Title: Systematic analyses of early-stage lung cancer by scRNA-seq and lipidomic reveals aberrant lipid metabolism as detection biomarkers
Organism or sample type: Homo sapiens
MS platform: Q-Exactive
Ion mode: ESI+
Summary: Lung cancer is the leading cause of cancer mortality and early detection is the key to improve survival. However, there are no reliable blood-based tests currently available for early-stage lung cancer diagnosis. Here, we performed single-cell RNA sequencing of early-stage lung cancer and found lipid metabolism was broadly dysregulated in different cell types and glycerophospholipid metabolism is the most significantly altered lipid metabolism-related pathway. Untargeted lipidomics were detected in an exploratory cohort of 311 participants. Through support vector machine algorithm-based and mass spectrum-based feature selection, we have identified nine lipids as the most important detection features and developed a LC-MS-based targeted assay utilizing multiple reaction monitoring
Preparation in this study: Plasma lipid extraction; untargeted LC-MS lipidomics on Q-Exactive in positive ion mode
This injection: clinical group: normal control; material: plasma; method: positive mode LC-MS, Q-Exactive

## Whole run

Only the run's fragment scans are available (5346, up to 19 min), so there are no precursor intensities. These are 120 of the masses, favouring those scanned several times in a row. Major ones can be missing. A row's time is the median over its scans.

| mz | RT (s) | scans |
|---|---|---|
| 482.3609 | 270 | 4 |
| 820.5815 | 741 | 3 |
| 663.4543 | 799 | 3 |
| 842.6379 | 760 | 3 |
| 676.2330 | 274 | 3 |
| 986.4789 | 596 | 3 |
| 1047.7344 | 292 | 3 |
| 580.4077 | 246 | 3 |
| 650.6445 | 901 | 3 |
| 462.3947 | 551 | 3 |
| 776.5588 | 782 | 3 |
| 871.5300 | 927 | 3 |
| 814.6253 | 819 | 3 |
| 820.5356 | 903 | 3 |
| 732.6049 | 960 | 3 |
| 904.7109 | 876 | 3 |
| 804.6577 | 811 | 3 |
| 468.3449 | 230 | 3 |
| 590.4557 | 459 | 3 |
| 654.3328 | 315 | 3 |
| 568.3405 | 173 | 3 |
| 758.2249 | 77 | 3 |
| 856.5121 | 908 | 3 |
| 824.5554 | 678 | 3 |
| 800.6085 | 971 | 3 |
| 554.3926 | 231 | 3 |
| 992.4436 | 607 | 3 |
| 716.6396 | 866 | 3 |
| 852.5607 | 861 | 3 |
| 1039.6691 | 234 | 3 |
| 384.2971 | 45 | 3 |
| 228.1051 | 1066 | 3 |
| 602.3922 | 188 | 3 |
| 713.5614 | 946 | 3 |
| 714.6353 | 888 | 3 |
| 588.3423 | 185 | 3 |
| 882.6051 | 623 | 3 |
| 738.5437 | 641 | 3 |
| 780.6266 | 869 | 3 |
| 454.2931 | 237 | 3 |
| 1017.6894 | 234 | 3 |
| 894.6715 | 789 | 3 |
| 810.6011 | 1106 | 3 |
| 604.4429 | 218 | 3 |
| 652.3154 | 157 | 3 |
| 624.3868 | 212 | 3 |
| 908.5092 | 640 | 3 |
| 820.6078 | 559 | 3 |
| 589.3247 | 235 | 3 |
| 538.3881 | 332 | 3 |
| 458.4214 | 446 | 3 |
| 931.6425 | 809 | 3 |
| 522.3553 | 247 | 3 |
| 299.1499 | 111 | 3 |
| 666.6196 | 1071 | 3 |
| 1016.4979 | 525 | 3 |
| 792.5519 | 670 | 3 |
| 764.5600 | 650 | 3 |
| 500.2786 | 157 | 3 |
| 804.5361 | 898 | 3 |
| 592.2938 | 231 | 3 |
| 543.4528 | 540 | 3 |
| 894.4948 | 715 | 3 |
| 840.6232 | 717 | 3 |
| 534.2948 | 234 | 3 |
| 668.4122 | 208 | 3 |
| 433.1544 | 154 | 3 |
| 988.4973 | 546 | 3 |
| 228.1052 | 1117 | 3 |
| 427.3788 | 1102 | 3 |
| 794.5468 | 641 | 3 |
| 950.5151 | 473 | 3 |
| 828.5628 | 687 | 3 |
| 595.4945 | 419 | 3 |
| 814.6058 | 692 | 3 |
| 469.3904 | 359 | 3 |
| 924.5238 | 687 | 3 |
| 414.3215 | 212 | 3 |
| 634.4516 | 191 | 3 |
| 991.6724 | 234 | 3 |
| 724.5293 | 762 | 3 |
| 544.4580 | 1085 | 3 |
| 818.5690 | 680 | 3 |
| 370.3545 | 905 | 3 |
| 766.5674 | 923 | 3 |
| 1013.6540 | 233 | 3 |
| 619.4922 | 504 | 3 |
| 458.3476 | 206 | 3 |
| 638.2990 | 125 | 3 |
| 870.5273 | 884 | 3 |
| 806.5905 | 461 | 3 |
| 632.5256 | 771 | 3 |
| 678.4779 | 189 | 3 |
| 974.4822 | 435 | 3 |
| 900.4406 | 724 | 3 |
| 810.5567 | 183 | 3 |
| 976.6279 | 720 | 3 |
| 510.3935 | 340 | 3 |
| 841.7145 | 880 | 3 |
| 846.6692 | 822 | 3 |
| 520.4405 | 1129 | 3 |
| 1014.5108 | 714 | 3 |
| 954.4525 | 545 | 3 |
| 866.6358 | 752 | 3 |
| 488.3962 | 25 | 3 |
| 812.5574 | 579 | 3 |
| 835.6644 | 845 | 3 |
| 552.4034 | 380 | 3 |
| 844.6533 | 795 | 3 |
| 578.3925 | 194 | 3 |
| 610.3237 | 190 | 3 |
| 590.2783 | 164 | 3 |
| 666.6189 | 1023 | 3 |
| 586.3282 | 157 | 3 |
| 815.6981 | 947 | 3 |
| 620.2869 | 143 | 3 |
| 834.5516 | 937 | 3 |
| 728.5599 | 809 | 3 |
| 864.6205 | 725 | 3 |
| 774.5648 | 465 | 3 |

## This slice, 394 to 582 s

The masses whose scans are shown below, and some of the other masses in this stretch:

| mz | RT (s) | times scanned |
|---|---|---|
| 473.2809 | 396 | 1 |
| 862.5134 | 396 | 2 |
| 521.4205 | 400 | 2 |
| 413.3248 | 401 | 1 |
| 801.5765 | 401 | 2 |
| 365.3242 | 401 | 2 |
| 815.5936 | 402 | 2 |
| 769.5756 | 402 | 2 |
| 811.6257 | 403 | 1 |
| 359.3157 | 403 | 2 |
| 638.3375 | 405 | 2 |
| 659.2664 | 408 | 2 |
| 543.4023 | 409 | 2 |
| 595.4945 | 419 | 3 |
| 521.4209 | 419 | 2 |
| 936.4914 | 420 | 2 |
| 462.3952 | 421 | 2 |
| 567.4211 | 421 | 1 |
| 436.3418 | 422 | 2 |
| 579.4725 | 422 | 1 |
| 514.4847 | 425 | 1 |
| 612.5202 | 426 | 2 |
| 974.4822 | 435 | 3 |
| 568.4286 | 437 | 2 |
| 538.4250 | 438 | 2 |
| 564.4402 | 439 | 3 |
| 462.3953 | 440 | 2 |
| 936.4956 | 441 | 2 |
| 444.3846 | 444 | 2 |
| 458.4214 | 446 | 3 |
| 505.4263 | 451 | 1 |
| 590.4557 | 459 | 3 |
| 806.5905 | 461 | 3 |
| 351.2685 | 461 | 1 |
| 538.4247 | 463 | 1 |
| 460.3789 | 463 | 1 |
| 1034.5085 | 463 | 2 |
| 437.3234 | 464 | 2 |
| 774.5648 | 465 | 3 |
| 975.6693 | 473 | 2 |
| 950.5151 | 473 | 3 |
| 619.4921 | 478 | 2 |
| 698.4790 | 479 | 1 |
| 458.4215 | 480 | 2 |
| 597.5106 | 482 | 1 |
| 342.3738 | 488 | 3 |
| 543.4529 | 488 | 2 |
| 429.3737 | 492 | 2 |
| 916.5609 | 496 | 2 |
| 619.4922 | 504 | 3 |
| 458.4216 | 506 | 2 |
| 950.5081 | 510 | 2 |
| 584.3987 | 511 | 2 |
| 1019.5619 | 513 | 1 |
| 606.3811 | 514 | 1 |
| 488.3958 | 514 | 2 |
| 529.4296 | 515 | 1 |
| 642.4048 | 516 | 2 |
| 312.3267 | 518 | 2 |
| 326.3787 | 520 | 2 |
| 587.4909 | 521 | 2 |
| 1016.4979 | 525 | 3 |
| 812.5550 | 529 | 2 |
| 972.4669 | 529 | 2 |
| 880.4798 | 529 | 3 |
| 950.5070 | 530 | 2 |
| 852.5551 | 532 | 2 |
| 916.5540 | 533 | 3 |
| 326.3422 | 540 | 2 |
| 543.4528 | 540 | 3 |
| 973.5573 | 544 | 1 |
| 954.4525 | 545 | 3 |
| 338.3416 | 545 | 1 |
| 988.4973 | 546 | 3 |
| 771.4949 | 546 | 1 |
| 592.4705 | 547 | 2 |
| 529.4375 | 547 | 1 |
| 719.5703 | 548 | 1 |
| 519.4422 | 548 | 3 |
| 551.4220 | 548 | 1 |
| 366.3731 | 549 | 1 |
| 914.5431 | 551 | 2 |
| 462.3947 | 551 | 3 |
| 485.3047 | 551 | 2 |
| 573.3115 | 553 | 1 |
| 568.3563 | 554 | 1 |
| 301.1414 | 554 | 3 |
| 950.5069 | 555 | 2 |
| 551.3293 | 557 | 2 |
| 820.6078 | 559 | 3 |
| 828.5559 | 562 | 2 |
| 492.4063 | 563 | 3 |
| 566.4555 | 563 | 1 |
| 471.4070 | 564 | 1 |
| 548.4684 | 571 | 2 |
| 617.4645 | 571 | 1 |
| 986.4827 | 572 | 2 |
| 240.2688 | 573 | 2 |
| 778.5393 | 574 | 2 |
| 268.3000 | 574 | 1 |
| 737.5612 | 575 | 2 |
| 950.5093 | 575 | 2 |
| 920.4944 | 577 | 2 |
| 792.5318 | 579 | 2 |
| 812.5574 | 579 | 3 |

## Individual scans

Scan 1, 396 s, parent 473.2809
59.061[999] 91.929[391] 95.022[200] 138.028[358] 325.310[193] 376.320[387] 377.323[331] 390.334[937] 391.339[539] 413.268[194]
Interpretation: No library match. Formula: undetermined. Fragments with one fitting formula: 59.061 C2H7N2+.

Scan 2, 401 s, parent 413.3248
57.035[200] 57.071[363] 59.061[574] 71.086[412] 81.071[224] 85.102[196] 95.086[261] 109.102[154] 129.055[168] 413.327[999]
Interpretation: The ion is C24H45O5+. Confidence 0.97.
Fragment ions:
  m/z 57.035 C3H5O+
  m/z 57.071 C4H9+
  m/z 71.086 C5H11+
  m/z 81.071 C6H9+
  m/z 85.102 C6H13+
  m/z 95.086 C7H11+
  m/z 109.102 C8H13+
  m/z 129.055 C6H9O3+
  m/z 413.327 precursor

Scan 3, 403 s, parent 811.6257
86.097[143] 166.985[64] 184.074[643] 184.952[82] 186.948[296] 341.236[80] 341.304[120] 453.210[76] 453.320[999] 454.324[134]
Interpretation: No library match. Formula: undetermined. Fragments with one fitting formula: 86.097 C5H12N+.

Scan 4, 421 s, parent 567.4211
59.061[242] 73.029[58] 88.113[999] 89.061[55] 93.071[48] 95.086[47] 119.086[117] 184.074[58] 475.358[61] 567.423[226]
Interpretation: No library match. Formula: undetermined. Fragments with one fitting formula: 119.086 C9H11+, 89.061 C4H9O2+, 88.113 C5H14N+, 73.029 C3H5O2+, 59.061 C2H7N2+.

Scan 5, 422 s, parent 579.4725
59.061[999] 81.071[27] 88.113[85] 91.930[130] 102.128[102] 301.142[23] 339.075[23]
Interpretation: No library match. Formula candidates: C34H63N2O5+, score 0.52. Assuming C34H63N2O5+: assigned ions: 102.128 C6H16N+, 88.113 C5H14N+, 59.061 C2H7N2+.

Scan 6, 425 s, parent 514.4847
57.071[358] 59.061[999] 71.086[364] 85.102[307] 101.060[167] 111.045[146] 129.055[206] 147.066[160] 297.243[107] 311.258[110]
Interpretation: Likely formula C31H60O4 ([M+NH4]+, ion C31H64NO4+). Confidence 0.96. Class: Fatty Acyls.
Possible structures for C31H60O4 [M+NH4]+ (probability):
  1-O-dodecyl 6-O-tridecyl hexanedioate, CCCCCCCCCCCCCOC(=O)CCCCC(=O)OCCCCCCCCCCCC 0.11
  CC(C)CCCCCCCCCCOC(=O)CCCCC(=O)OCCCCCCCCCC(C)C (in silico) 0.04
  other 0.85
Fragment ions:
  m/z 57.071 C4H9+
  m/z 71.086 C5H11+
  m/z 85.102 C6H13+
  m/z 101.060 C5H9O2+
  m/z 111.045 C6H7O2+
  m/z 129.055 C6H9O3+
  m/z 147.066 C6H11O4+

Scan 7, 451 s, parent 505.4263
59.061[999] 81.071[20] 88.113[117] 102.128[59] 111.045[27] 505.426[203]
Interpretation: Ion formula probably C30H58NaO4+. This ion alone may not settle the call. Much of the strong signal is not assigned to this ion.

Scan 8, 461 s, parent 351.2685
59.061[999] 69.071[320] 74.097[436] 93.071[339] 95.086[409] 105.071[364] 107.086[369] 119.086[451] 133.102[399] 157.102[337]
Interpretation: The ion is C25H35O+. Confidence 0.91.
Fragment ions:
  m/z 69.071 C5H9+
  m/z 93.071 C7H9+
  m/z 95.086 C7H11+
  m/z 105.071 C8H9+
  m/z 107.086 C8H11+
  m/z 119.086 C9H11+
  m/z 133.102 C10H13+
  m/z 157.102 C12H13+

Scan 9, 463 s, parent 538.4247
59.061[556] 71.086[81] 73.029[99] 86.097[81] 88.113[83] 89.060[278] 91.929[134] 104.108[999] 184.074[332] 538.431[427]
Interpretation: Tentatively the lipid LPC O-20:0 (C28H60NO6P, [M+H]+). Confidence 0.60.
Fragment ions:
  m/z 71.086 C5H11+
  m/z 73.029 C3H5O2+
  m/z 86.097 C5H12N+
  m/z 88.113 C5H14N+
  m/z 104.108 C5H14NO+
  m/z 538.431 precursor

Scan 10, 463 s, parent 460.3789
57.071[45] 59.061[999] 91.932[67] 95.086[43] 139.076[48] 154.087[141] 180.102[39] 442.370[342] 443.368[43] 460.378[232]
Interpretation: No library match. Formula: undetermined. Mass differences fit H2O to 442.370. Fragments with one fitting formula: 59.061 C2H7N2+.

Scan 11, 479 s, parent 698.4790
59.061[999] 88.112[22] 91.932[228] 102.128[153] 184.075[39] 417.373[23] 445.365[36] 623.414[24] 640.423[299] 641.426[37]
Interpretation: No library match. Formula: undetermined. Fragments with one fitting formula: 102.128 C6H16N+, 59.061 C2H7N2+.

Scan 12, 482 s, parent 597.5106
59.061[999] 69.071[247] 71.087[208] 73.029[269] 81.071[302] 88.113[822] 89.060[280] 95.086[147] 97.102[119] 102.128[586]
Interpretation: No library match. Formula: undetermined. Fragments with one fitting formula: 102.128 C6H16N+, 97.102 C7H13+, 95.086 C7H11+, 89.060 C4H9O2+, 88.113 C5H14N+, 81.071 C6H9+, 73.029 C3H5O2+, 71.087 C5H11+, 69.071 C5H9+, 59.061 C2H7N2+. Commonly read as 89.060 (polyethylene glycol unit), though other structures fit.

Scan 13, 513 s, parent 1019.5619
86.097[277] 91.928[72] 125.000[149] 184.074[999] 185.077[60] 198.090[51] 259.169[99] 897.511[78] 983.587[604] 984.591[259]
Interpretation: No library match. Formula: undetermined. Mass differences fit HCl to 983.587. Fragments with one fitting formula: 86.097 C5H12N+.

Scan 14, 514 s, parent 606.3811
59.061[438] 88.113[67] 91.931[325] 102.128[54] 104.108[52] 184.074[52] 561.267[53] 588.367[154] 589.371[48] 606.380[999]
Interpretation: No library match. Formula: undetermined. Fragments with one fitting formula: 104.108 C5H14NO+, 102.128 C6H16N+, 88.113 C5H14N+, 59.061 C2H7N2+.

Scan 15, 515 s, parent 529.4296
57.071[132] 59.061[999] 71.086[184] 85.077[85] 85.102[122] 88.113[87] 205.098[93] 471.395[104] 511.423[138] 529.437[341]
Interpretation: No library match. Formula: undetermined. Mass differences fit H2O to 511.423. Fragments with one fitting formula: 88.113 C5H14N+, 85.102 C6H13+, 85.077 C4H9N2+, 71.086 C5H11+, 59.061 C2H7N2+, 57.071 C4H9+.

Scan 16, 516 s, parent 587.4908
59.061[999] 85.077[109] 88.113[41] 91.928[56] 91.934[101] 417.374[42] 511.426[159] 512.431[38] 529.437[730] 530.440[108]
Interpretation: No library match. Formula: undetermined. Fragments with one fitting formula: 85.077 C4H9N2+, 59.061 C2H7N2+.

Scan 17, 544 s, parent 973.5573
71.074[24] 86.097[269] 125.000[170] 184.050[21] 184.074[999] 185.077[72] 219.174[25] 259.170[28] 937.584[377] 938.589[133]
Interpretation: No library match. Formula: undetermined. Mass differences fit HCl to 937.584. Fragments with one fitting formula: 86.097 C5H12N+.

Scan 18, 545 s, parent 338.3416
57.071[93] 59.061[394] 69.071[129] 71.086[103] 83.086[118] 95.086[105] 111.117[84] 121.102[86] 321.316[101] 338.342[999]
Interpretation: Likely formula C22H43NO ([M+H]+, ion C22H44NO+). Confidence 0.78.
Fragment ions:
  m/z 57.071 C4H9+
  m/z 69.071 C5H9+
  m/z 71.086 C5H11+
  m/z 83.086 C6H11+
  m/z 95.086 C7H11+
  m/z 111.117 C8H15+
  m/z 121.102 C9H13+
  m/z 321.316 C22H41O+ (NH3 lost)
  m/z 338.342 precursor

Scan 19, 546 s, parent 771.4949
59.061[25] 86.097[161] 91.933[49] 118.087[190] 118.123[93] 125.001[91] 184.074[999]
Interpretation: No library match. Formula: undetermined. Fragments with one fitting formula: 118.123 C6H16NO+, 118.087 C5H12NO2+, 86.097 C5H12N+.

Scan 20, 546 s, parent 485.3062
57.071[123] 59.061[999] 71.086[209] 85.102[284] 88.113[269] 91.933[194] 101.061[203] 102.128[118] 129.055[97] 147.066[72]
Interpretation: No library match. Formula candidates: C25H45N2O5S+, score 0.09. Fragments with one fitting formula: 102.128 C6H16N+, 88.113 C5H14N+, 85.102 C6H13+, 71.086 C5H11+, 59.061 C2H7N2+, 57.071 C4H9+.

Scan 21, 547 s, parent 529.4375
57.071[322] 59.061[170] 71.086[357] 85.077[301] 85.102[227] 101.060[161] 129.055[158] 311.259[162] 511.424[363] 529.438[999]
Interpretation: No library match. Formula: undetermined. Fragments with one fitting formula: 85.102 C6H13+, 85.077 C4H9N2+, 71.086 C5H11+, 59.061 C2H7N2+, 57.071 C4H9+.

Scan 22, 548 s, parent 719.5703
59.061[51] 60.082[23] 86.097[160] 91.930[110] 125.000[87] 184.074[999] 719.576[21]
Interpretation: Likely formula C39H79N2O7P ([M+H]+, ion C39H80N2O7P+). Confidence 0.85.
Fragment ions:
  m/z 59.061 C2H7N2+
  m/z 86.097 C5H12N+
  m/z 125.000 C2H6O4P+
  m/z 719.576 precursor

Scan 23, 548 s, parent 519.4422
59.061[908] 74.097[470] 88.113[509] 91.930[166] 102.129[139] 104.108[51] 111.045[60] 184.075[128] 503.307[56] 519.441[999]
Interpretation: Ion formula probably C31H60NaO4+. This ion alone may not settle the call. Much of the strong signal is not assigned to this ion.

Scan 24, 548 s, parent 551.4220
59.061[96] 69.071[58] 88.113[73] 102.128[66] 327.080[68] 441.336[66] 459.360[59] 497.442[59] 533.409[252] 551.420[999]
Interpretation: Ion formula probably C35H55N2O3+.

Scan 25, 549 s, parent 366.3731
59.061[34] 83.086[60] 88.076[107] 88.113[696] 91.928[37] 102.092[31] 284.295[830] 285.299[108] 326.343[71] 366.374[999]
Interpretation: Likely formula C24H47NO ([M+H]+, ion C24H48NO+). Confidence 0.74.
Fragment ions:
  m/z 83.086 C6H11+
  m/z 88.076 C4H10NO+
  m/z 88.113 C5H14N+
  m/z 284.295 C18H38NO+ (C6H10 lost)
  m/z 326.343 C21H44NO+ (C3H4 lost)
  m/z 366.374 precursor

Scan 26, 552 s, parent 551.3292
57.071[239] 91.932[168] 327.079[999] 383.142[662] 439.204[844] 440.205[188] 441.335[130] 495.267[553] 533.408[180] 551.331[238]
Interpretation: Tentatively bis(2,4-ditert-butylphenyl) phenyl phosphate, CC(C)(C)c1ccc(OP(=O)(Oc2ccccc2)Oc2ccc(C(C)(C)C)cc2C(C)(C)C)c(C(C)(C)C)c1 (C34H47O4P, [M+H]+). Confidence 0.68. Class: Organic phosphoric acids and derivatives.
Possible structures for C34H47O4P [M+H]+ (probability):
  bis(2,4-ditert-butylphenyl) phenyl phosphate, CC(C)(C)c1ccc(OP(=O)(Oc2ccccc2)Oc2ccc(C(C)(C)C)cc2C(C)(C)C)c(C(C)(C)C)c1 0.68
  other 0.32
Fragment ions:
  m/z 57.071 C4H9+
  m/z 327.079 C18H16O4P+
  m/z 383.142 C22H24O4P+
  m/z 439.204 C26H32O4P+
  m/z 495.267 C30H40O4P+ (C4H8 lost)
  m/z 551.331 precursor

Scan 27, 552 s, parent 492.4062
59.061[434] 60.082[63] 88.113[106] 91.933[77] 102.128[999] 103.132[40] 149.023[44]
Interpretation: Ion formula probably C30H54NO4+. Confidence 0.65.
Fragment ions:
  m/z 60.082 C3H10N+
  m/z 88.113 C5H14N+
  m/z 102.128 C6H16N+
  m/z 149.023 C8H5O3+

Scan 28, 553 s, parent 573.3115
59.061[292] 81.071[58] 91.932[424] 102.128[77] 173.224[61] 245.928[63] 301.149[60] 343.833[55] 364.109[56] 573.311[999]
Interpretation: Appears at about the same time as scan 26, and the two masses fit one molecule, C34H47O4P, as [M+H]+ there and [M+Na]+ here. That would make the ion C34H47NaO4P+.

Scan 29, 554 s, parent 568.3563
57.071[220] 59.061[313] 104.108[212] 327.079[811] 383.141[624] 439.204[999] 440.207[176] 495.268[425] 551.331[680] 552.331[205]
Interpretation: Elutes with scan 26, and together they fit one molecule, C34H47O4P, as [M+H]+ there and [M+NH4]+ here. The ion is then C34H51NO4P+.
Fragment ions:
  m/z 57.071 C4H9+
  m/z 327.079 C18H16O4P+
  m/z 383.141 C22H24O4P+
  m/z 439.204 C26H32O4P+
  m/z 495.268 C30H40O4P+ (C4H11N lost)
  m/z 551.331 C34H48O4P+ (NH3 lost)
  m/z 552.331 C33H47NO4P+ (CH4 lost)

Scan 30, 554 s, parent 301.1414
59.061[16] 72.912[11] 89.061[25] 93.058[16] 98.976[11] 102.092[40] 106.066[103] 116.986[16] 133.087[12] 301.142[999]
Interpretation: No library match. Formula: undetermined. Fragments with one fitting formula: 106.066 C7H8N+, 89.061 C4H9O2+, 59.061 C2H7N2+. Commonly read as 89.061 (polyethylene glycol unit), though other structures fit.

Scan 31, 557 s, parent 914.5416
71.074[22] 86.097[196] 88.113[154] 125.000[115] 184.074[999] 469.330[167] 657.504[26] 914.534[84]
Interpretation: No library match. Formula: undetermined. Fragments with one fitting formula: 88.113 C5H14N+, 86.097 C5H12N+.

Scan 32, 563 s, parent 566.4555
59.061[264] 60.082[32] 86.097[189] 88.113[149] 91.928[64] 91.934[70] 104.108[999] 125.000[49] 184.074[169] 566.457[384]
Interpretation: Probably PC O-22:0, C30H64NO6P, as [M+H]+. Confidence 0.80.
Fragment ions:
  m/z 86.097 C5H12N+
  m/z 88.113 C5H14N+
  m/z 104.108 C5H14NO+
  m/z 125.000 C2H6O4P+
  m/z 566.457 precursor

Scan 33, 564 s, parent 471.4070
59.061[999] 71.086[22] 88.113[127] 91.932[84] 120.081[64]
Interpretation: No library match. Formula candidates: C29H51N4O+, score 0.33. Fragments with one fitting formula: 120.081 C8H10N+, 88.113 C5H14N+, 59.061 C2H7N2+.

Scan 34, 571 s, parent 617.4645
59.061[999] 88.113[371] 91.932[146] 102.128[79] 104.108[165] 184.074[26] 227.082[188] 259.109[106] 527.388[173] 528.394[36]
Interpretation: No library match. Formula candidates: C33H66N2O6P+, score 0.08. Fragments with one fitting formula: 104.108 C5H14NO+, 102.128 C6H16N+, 88.113 C5H14N+, 59.061 C2H7N2+. Commonly read as 104.108 (choline), though other structures fit.

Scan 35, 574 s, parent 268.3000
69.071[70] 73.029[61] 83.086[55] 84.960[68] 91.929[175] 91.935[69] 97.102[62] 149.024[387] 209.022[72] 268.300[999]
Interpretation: Ion formula probably C18H38N+. The call may need more than this one scan.

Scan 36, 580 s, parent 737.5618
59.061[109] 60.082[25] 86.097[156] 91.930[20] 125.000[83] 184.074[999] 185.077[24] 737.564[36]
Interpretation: [M+H]+ of SM 37:5;O2, C42H77N2O6P. Confidence 0.93.
Fragment ions:
  m/z 59.061 C2H7N2+
  m/z 86.097 C5H12N+
  m/z 125.000 C2H6O4P+
  m/z 737.564 precursor

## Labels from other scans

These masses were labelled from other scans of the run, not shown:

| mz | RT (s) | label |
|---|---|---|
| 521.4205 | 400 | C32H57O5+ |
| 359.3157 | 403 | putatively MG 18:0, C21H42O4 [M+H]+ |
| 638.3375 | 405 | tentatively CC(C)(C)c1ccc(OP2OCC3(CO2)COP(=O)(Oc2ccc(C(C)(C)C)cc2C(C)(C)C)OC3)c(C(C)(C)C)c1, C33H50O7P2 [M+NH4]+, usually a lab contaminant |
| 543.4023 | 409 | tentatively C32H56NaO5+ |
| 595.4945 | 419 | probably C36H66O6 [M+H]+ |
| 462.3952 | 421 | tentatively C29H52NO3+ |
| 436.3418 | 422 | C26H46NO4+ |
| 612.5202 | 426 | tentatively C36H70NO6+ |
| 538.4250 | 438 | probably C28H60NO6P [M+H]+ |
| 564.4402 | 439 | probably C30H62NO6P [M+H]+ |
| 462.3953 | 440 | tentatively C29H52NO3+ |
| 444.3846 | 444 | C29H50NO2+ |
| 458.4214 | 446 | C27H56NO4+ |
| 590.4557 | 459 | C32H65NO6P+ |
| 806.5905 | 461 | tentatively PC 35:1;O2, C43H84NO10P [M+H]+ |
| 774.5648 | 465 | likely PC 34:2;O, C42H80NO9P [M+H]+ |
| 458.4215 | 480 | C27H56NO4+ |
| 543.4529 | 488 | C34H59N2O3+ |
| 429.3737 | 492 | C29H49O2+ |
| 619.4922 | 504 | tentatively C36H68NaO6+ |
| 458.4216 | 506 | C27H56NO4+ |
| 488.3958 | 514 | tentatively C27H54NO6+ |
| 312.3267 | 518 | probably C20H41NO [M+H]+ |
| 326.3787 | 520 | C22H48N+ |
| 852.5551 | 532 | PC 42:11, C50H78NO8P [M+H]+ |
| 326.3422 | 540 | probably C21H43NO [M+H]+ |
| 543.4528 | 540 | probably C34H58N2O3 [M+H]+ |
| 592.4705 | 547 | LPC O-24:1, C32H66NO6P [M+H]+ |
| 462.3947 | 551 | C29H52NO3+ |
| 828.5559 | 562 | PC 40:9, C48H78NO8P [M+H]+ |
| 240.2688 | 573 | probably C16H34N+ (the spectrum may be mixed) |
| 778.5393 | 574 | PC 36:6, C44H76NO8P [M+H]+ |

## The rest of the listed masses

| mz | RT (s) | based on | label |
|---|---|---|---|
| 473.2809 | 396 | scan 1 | not assigned |
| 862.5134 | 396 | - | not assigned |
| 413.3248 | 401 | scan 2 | C24H45O5+ |
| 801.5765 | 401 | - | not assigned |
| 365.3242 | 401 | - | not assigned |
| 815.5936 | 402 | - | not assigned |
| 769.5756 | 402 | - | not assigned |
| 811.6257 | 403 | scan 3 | not assigned |
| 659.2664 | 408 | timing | probably [M+K]+ of the molecule that gives 638.3375 (C33H50O7P2), usually a lab contaminant |
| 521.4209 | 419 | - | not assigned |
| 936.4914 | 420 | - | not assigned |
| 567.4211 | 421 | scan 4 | not assigned |
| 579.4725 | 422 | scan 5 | not assigned |
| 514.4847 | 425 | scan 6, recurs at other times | probably C31H60O4 [M+NH4]+ (perhaps background, or a peak's tail) |
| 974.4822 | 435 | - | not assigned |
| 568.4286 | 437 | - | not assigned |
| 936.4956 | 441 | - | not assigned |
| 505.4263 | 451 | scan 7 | tentatively C30H58NaO4+ (the spectrum may be mixed) |
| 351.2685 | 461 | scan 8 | C25H35O+ |
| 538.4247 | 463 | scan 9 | tentatively LPC O-20:0, C28H60NO6P [M+H]+ |
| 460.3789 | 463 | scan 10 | not assigned |
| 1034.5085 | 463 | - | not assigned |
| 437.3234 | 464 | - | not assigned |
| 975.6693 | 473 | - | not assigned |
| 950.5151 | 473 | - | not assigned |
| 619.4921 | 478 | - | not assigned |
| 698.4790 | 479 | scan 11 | not assigned |
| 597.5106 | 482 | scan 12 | not assigned |
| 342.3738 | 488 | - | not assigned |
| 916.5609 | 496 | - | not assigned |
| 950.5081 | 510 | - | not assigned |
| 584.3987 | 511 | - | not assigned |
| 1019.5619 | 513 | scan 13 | not assigned |
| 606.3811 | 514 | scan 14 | not assigned |
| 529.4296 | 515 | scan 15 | not assigned |
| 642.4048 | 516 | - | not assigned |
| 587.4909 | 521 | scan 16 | not assigned |
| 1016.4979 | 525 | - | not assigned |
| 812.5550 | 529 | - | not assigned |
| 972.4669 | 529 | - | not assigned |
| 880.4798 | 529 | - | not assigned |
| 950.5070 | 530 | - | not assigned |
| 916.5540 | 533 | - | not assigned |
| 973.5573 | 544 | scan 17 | not assigned |
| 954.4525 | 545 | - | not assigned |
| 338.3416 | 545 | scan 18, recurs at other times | probably C22H43NO [M+H]+ (perhaps background, or a peak's tail) |
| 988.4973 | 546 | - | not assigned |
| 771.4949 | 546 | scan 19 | not assigned |
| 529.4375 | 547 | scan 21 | not assigned |
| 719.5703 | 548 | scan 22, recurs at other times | probably C39H79N2O7P [M+H]+ (perhaps background, or a peak's tail) |
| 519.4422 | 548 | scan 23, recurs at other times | tentatively C31H60NaO4+ (the spectrum may be mixed) (perhaps background, or a peak's tail) |
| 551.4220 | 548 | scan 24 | tentatively C35H55N2O3+ |
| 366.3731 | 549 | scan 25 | probably C24H47NO [M+H]+ |
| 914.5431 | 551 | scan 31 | not assigned |
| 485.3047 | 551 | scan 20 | not assigned |
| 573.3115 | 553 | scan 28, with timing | probably [M+Na]+ of the molecule that gives 551.3293 (tentatively bis(2,4-ditert-butylphenyl) phenyl phosphate), usually a lab contaminant |
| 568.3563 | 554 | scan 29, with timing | probably [M+NH4]+ of the molecule that gives 551.3293 (tentatively bis(2,4-ditert-butylphenyl) phenyl phosphate), usually a lab contaminant |
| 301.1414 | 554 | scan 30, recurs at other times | not assigned (perhaps background, or a peak's tail) |
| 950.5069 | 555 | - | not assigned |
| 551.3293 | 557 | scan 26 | tentatively bis(2,4-ditert-butylphenyl) phenyl phosphate, C34H47O4P [M+H]+, usually a lab contaminant |
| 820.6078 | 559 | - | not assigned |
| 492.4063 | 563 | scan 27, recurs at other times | tentatively C30H54NO4+ (perhaps background, or a peak's tail) |
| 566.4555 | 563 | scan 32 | likely PC O-22:0, C30H64NO6P [M+H]+ |
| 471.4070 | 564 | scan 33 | not assigned |
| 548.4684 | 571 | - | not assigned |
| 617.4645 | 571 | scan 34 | not assigned |
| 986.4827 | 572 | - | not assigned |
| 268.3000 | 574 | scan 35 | tentatively C18H38N+ |
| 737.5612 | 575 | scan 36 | SM 37:5;O2, C42H77N2O6P [M+H]+ |
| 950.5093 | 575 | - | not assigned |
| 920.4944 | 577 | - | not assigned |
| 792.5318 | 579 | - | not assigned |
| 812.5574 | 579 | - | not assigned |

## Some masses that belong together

- At 405 s, 2 masses probably come from one molecule, tentatively CC(C)(C)c1ccc(OP2OCC3(CO2)COP(=O)(Oc2ccc(C(C)(C)C)cc2C(C)(C)C)OC3)c(C(C)(C)C)c1 (C33H50O7P2), usually a lab contaminant: 638.3375 [M+NH4]+ and 659.2664 [M+K]+.
- At 557 s, 3 masses probably come from one molecule, tentatively bis(2,4-ditert-butylphenyl) phenyl phosphate (C34H47O4P), usually a lab contaminant: 551.3293 [M+H]+, 573.3115 [M+Na]+ and 568.3563 [M+NH4]+.